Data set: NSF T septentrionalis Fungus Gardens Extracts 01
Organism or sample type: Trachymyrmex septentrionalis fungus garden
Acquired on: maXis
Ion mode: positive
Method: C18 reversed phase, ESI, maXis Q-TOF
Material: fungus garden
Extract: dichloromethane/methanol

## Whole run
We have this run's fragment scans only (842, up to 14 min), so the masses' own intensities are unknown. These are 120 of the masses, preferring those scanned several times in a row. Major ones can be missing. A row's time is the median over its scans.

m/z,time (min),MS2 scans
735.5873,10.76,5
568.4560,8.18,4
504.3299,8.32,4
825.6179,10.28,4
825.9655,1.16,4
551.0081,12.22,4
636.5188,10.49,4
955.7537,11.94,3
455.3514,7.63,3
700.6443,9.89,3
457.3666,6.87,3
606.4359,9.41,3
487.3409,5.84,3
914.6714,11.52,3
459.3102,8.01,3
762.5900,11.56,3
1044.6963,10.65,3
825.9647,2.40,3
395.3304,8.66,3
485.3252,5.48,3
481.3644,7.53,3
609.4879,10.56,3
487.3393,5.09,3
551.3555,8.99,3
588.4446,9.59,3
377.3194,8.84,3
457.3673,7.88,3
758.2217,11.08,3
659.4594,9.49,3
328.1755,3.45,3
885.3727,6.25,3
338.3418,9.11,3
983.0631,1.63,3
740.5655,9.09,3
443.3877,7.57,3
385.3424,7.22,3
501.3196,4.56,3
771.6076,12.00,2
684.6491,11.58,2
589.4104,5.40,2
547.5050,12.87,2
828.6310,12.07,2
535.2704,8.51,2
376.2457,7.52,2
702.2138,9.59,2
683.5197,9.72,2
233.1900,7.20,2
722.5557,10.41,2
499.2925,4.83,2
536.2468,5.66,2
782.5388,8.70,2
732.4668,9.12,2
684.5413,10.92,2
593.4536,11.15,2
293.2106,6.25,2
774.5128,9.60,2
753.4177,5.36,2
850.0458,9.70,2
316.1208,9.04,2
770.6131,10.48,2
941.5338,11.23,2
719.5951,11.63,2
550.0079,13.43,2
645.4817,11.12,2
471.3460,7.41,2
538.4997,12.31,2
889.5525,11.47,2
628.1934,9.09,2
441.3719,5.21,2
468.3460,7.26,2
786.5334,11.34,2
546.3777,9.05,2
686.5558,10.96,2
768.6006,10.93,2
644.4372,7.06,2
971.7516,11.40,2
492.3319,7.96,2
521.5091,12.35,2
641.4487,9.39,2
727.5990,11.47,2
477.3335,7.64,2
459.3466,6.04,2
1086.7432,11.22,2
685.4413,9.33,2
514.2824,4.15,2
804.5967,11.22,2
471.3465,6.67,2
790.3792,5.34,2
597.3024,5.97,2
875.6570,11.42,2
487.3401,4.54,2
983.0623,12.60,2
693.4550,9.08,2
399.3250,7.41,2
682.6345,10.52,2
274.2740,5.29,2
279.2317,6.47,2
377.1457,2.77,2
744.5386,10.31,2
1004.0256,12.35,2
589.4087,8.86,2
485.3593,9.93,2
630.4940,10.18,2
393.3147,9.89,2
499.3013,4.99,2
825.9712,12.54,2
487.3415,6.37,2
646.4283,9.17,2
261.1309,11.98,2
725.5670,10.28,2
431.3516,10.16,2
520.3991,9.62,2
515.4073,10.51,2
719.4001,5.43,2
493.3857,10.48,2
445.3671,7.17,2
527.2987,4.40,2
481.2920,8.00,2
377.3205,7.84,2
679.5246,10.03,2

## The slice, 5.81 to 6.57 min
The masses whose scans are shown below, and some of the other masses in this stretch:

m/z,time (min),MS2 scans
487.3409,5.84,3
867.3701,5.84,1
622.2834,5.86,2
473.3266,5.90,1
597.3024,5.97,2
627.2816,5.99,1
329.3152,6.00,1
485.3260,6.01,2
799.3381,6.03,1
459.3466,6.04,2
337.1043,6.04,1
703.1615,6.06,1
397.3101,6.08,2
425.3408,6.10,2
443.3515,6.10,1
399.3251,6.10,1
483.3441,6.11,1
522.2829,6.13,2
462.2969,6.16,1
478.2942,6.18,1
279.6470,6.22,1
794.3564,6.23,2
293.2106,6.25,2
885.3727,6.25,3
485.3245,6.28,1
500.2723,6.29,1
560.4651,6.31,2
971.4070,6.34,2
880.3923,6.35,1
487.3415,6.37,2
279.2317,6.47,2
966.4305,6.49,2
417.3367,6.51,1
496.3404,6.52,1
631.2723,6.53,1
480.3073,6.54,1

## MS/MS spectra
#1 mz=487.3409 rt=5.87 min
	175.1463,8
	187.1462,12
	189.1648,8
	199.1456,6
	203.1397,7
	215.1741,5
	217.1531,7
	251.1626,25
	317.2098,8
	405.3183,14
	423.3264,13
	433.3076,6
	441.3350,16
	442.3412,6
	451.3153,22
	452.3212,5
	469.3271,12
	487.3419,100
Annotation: Ion formula C30H47O5+; adduct and structure open.

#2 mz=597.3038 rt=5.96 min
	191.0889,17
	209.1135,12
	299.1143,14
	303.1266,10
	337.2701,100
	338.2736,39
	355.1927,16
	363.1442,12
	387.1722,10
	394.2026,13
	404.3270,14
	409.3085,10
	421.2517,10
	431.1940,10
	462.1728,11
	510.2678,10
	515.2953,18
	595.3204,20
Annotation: Best ion formula, uncertain: C27H50O12P+. A better scan would help confirm this.

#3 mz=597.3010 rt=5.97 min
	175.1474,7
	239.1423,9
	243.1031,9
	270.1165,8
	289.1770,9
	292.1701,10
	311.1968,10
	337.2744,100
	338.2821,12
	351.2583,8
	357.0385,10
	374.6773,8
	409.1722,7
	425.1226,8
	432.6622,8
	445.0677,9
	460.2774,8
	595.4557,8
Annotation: A weak lead: LPI 18:2, C27H49O12P, [M+H]+. A better scan would help confirm this.
Peaks:
  337.2744 C21H37O3+
  311.1968 C14H32O5P+
  239.1423 C17H19O+
  175.1474 C13H19+

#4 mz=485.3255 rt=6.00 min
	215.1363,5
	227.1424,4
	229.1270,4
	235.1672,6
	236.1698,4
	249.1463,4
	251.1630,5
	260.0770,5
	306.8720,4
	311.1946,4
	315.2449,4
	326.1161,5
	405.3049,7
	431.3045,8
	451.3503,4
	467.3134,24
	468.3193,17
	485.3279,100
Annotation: Ion formula C30H45O5+; adduct and structure open.

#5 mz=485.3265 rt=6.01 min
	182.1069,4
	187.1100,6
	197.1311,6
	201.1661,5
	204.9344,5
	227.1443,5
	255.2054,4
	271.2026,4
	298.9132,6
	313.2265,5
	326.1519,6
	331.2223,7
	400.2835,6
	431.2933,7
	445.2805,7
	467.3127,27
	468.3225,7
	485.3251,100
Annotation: Best ion formula, uncertain: C30H45O5+.

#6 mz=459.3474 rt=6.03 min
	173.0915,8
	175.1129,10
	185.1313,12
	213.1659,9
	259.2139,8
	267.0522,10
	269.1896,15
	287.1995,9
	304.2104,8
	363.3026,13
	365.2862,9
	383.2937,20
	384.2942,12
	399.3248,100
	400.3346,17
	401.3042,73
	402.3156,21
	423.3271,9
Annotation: Tentatively Tigogenin acetate, CC(=O)OC1CCC2(C)C(CCC3C2CCC2(C)C3CC3OC4(CCC(C)CO4)C(C)C32)C1 (C29H46O4, [M+H]+).
Peaks:
  423.3271 C29H43O2+ (2 H2O lost)
  401.3042 C26H41O3+ (C3H6O lost)
  400.3346 C27H44O2+•
  399.3248 C27H43O2+ (C2H4O2 lost)
  383.2937 C26H39O2+ (C3H8O2 lost)
  363.3026 C27H39+
  287.1995 C19H27O2+ (C10H20O2 lost)
  269.1896 C19H25O+ (C10H22O3 lost)
Candidates for C29H46O4 [M+H]+, with the chance of each:
  Tigogenin acetate, CC(=O)OC1CCC2(C)C(CCC3C2CCC2(C)C3CC3OC4(CCC(C)CO4)C(C)C32)C1 (0.51)
  other (0.49)

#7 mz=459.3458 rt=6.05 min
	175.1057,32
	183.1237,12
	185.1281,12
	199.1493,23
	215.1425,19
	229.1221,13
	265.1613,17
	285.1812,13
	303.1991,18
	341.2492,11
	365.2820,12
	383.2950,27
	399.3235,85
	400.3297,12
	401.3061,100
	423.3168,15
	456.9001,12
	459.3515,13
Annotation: Best ion formula, uncertain: C29H47O4+.
Peaks:
  459.3515 precursor
  401.3061 C26H41O3+ (C3H6O lost)
  399.3235 C27H43O2+ (C2H4O2 lost)
  383.2950 C26H39O2+ (C3H8O2 lost)
  365.2820 C26H37O+
  229.1221 C15H17O2+
  215.1425 C15H19O+

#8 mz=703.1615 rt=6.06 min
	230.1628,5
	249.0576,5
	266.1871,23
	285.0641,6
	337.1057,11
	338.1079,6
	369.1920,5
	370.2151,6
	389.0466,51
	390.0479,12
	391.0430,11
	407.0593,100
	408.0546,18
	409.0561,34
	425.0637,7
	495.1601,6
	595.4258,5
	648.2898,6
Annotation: Level 4: C28H32FN2O18+.
Peaks:
  425.0637 C17H14FN2O10+
  408.0546 C17H14NO11+
  391.0430 C13H12FN2O11+
  337.1057 C20H17O5+
  266.1871 C16H26O3+•

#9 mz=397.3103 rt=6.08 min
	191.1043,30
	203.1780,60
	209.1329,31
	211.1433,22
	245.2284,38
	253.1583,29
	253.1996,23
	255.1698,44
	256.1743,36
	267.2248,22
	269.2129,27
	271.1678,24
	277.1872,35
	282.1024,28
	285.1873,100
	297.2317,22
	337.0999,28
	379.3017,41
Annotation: Best ion formula, uncertain: C27H41O2+. A better scan would help confirm this. Much of the strong signal is not assigned to this ion.

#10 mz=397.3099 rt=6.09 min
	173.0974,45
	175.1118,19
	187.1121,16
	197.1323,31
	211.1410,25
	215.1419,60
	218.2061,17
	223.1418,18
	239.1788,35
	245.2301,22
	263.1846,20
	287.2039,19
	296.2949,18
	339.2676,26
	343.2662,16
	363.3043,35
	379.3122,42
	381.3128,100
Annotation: Best ion formula, uncertain: C27H41O2+. Much of the strong signal is not assigned to this ion.

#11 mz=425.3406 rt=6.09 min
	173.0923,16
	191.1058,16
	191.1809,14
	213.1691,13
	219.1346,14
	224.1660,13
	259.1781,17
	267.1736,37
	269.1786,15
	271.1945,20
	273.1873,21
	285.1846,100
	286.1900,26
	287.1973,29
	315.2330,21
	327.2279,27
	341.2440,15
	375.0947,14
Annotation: Ion formula C29H45O2+; adduct and structure open. Much of the strong signal is not assigned to this ion.

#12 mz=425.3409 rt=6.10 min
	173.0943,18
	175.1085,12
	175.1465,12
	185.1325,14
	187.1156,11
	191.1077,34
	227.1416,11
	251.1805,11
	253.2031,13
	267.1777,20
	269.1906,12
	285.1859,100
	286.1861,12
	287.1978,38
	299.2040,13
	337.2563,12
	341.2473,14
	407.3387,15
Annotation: Best ion formula, uncertain: C29H45O2+.

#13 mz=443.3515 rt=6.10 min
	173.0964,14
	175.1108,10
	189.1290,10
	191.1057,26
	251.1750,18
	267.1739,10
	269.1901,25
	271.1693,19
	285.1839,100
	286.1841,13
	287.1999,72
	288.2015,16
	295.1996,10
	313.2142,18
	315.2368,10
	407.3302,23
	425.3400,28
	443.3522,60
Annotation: Ion formula C29H47O3+; adduct and structure open.
Peaks:
  443.3522 precursor
  425.3400 C29H45O2+ (H2O lost)
  407.3302 C29H43O+ (2 H2O lost)
  287.1999 C19H27O2+ (C10H20O lost)
  285.1839 C19H25O2+ (C10H22O lost)
  271.1693 C18H23O2+ (C11H24O lost)
  269.1901 C19H25O+ (C10H22O2 lost)
  191.1057 C12H15O2+
  175.1108 C12H15O+
  173.0964 C12H13O+

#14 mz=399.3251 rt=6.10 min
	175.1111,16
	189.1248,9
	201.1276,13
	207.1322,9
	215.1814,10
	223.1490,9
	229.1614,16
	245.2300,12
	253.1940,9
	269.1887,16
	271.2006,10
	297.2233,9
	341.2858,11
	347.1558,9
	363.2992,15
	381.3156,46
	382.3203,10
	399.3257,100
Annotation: Ion formula C27H43O2+; adduct and structure open.

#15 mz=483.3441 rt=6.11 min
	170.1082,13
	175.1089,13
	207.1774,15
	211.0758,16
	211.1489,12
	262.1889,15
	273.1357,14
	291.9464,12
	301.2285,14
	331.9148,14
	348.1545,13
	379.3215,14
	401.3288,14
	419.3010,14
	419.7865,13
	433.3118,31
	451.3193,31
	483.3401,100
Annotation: Neutral losses: CH4O to 451.3193. Formula candidates: C31H47O4+ 0.09.

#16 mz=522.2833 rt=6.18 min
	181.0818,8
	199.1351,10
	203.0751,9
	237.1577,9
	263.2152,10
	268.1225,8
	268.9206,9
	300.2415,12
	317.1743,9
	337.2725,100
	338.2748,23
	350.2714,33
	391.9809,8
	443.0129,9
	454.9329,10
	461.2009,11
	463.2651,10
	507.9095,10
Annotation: Best ion formula, uncertain: C24H45NO9P+. Class: Glycerophospholipids.
Peaks:
  337.2725 C21H37O3+ (C3H8NO6P lost)

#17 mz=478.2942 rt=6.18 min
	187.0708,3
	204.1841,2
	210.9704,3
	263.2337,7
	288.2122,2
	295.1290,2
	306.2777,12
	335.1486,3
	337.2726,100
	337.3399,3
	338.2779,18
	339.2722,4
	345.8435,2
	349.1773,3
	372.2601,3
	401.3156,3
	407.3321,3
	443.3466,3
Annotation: Fragments are those of a lysophosphatidylethanolamine. Mass fits LPE 18:2, C23H44NO7P, as [M+H]+.
Peaks:
  337.2726 C21H37O3+ (C2H8NO4P lost)
  306.2777 C20H36NO+ (C3H9O6P lost)

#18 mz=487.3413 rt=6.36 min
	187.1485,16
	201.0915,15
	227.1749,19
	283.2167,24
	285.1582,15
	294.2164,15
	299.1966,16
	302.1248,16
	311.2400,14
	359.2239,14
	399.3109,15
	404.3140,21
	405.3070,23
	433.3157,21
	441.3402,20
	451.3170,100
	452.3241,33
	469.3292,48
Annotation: Ion formula C30H47O5+; adduct and structure open.

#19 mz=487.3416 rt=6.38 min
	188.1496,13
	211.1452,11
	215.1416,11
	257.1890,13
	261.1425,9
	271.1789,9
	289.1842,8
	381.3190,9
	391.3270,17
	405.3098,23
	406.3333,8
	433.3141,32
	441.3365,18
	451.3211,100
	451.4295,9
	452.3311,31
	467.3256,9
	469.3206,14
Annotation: Ion formula C30H47O5+; adduct and structure open.

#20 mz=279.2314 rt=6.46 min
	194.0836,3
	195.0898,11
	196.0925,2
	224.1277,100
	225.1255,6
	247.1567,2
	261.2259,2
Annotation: Best ion formula, uncertain: C18H31O2+. Much of the strong signal is not assigned to this ion.

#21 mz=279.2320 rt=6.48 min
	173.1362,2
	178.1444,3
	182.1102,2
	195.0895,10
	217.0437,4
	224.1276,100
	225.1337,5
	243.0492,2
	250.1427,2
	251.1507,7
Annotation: Best ion formula, uncertain: C18H31O2+. Much of the strong signal is not assigned to this ion.

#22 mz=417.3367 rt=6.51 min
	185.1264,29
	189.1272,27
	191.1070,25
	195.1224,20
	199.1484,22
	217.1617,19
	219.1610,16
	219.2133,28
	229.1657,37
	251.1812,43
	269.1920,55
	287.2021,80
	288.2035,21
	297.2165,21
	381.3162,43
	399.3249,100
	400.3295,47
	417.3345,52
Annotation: Ion formula C27H45O3+; adduct and structure open. Much of the strong signal is not assigned to this ion.

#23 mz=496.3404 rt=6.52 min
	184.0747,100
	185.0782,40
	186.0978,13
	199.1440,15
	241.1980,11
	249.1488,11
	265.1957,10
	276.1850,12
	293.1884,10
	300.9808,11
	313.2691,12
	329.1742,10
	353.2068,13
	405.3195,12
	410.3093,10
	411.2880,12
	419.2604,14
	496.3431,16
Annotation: Best ion formula, uncertain: C24H51NO7P+.
Peaks:
  496.3431 precursor
  411.2880 C20H44O6P+ (C4H7NO lost)
  353.2068 C16H34O6P+ (C8H17NO lost)
  293.1884 C14H30O4P+
  265.1957 C20H25+
  249.1488 C15H21O3+
  184.0747 C12H10NO+

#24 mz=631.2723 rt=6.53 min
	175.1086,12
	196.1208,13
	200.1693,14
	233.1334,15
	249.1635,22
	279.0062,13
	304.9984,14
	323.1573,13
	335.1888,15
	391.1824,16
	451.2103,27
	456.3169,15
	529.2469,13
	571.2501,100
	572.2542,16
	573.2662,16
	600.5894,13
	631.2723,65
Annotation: Best ion formula, uncertain: C31H44NaO12+.
Peaks:
  631.2723 precursor
  571.2501 C29H40NaO10+ (C2H4O2 lost)
  451.2103 C25H32NaO6+ (C6H12O6 lost)
  391.1824 C14H31O12+
  249.1635 C19H21+
  233.1334 C18H17+
  175.1086 C10H16NaO+

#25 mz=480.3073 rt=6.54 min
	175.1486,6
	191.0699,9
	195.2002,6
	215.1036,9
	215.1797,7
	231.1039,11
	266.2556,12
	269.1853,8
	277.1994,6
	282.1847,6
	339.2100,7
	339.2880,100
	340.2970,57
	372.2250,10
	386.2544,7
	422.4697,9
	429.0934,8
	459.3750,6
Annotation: Lipid: LPE 18:1 (C23H46NO7P, [M+H]+).
Peaks:
  339.2880 C21H39O3+ (C2H8NO4P lost)
  215.1797 C16H23+
  215.1036 C7H20O5P+
  191.0699 C11H11O3+
  175.1486 C13H19+

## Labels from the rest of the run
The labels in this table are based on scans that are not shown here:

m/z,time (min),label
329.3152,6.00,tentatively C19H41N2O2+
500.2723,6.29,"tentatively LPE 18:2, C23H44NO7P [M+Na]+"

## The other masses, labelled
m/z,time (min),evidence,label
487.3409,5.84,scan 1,probably C30H47O5+
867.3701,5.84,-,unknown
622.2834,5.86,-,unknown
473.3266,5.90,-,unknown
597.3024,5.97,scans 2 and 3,"tentatively LPI 18:2, C27H49O12P [M+H]+"
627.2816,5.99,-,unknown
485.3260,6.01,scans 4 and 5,probably C30H45O5+
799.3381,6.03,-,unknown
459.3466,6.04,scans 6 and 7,"tentatively Tigogenin acetate, C29H46O4 [M+H]+"
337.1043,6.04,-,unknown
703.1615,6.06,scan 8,C28H32FN2O18+
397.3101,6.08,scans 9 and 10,tentatively C27H41O2+ (the spectrum may be mixed)
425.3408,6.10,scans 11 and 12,probably C29H45O2+ (the spectrum may be mixed)
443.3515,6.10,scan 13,C29H47O3+
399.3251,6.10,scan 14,probably C27H43O2+
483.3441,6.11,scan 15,unknown
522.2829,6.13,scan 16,tentatively C24H45NO9P+
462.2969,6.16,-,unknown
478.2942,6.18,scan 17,"LPE 18:2, C23H44NO7P [M+H]+"
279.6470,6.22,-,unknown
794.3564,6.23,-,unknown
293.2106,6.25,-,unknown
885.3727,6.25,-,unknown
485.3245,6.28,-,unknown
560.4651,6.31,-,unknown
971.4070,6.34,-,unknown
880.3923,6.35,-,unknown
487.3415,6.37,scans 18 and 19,probably C30H47O5+
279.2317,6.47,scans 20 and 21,tentatively C18H31O2+ (the spectrum may be mixed)
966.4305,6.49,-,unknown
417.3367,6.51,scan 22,probably C27H45O3+ (the spectrum may be mixed)
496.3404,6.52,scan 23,tentatively C24H51NO7P+
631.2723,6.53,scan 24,tentatively C31H44NaO12+
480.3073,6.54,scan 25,"LPE 18:1, C23H46NO7P [M+H]+"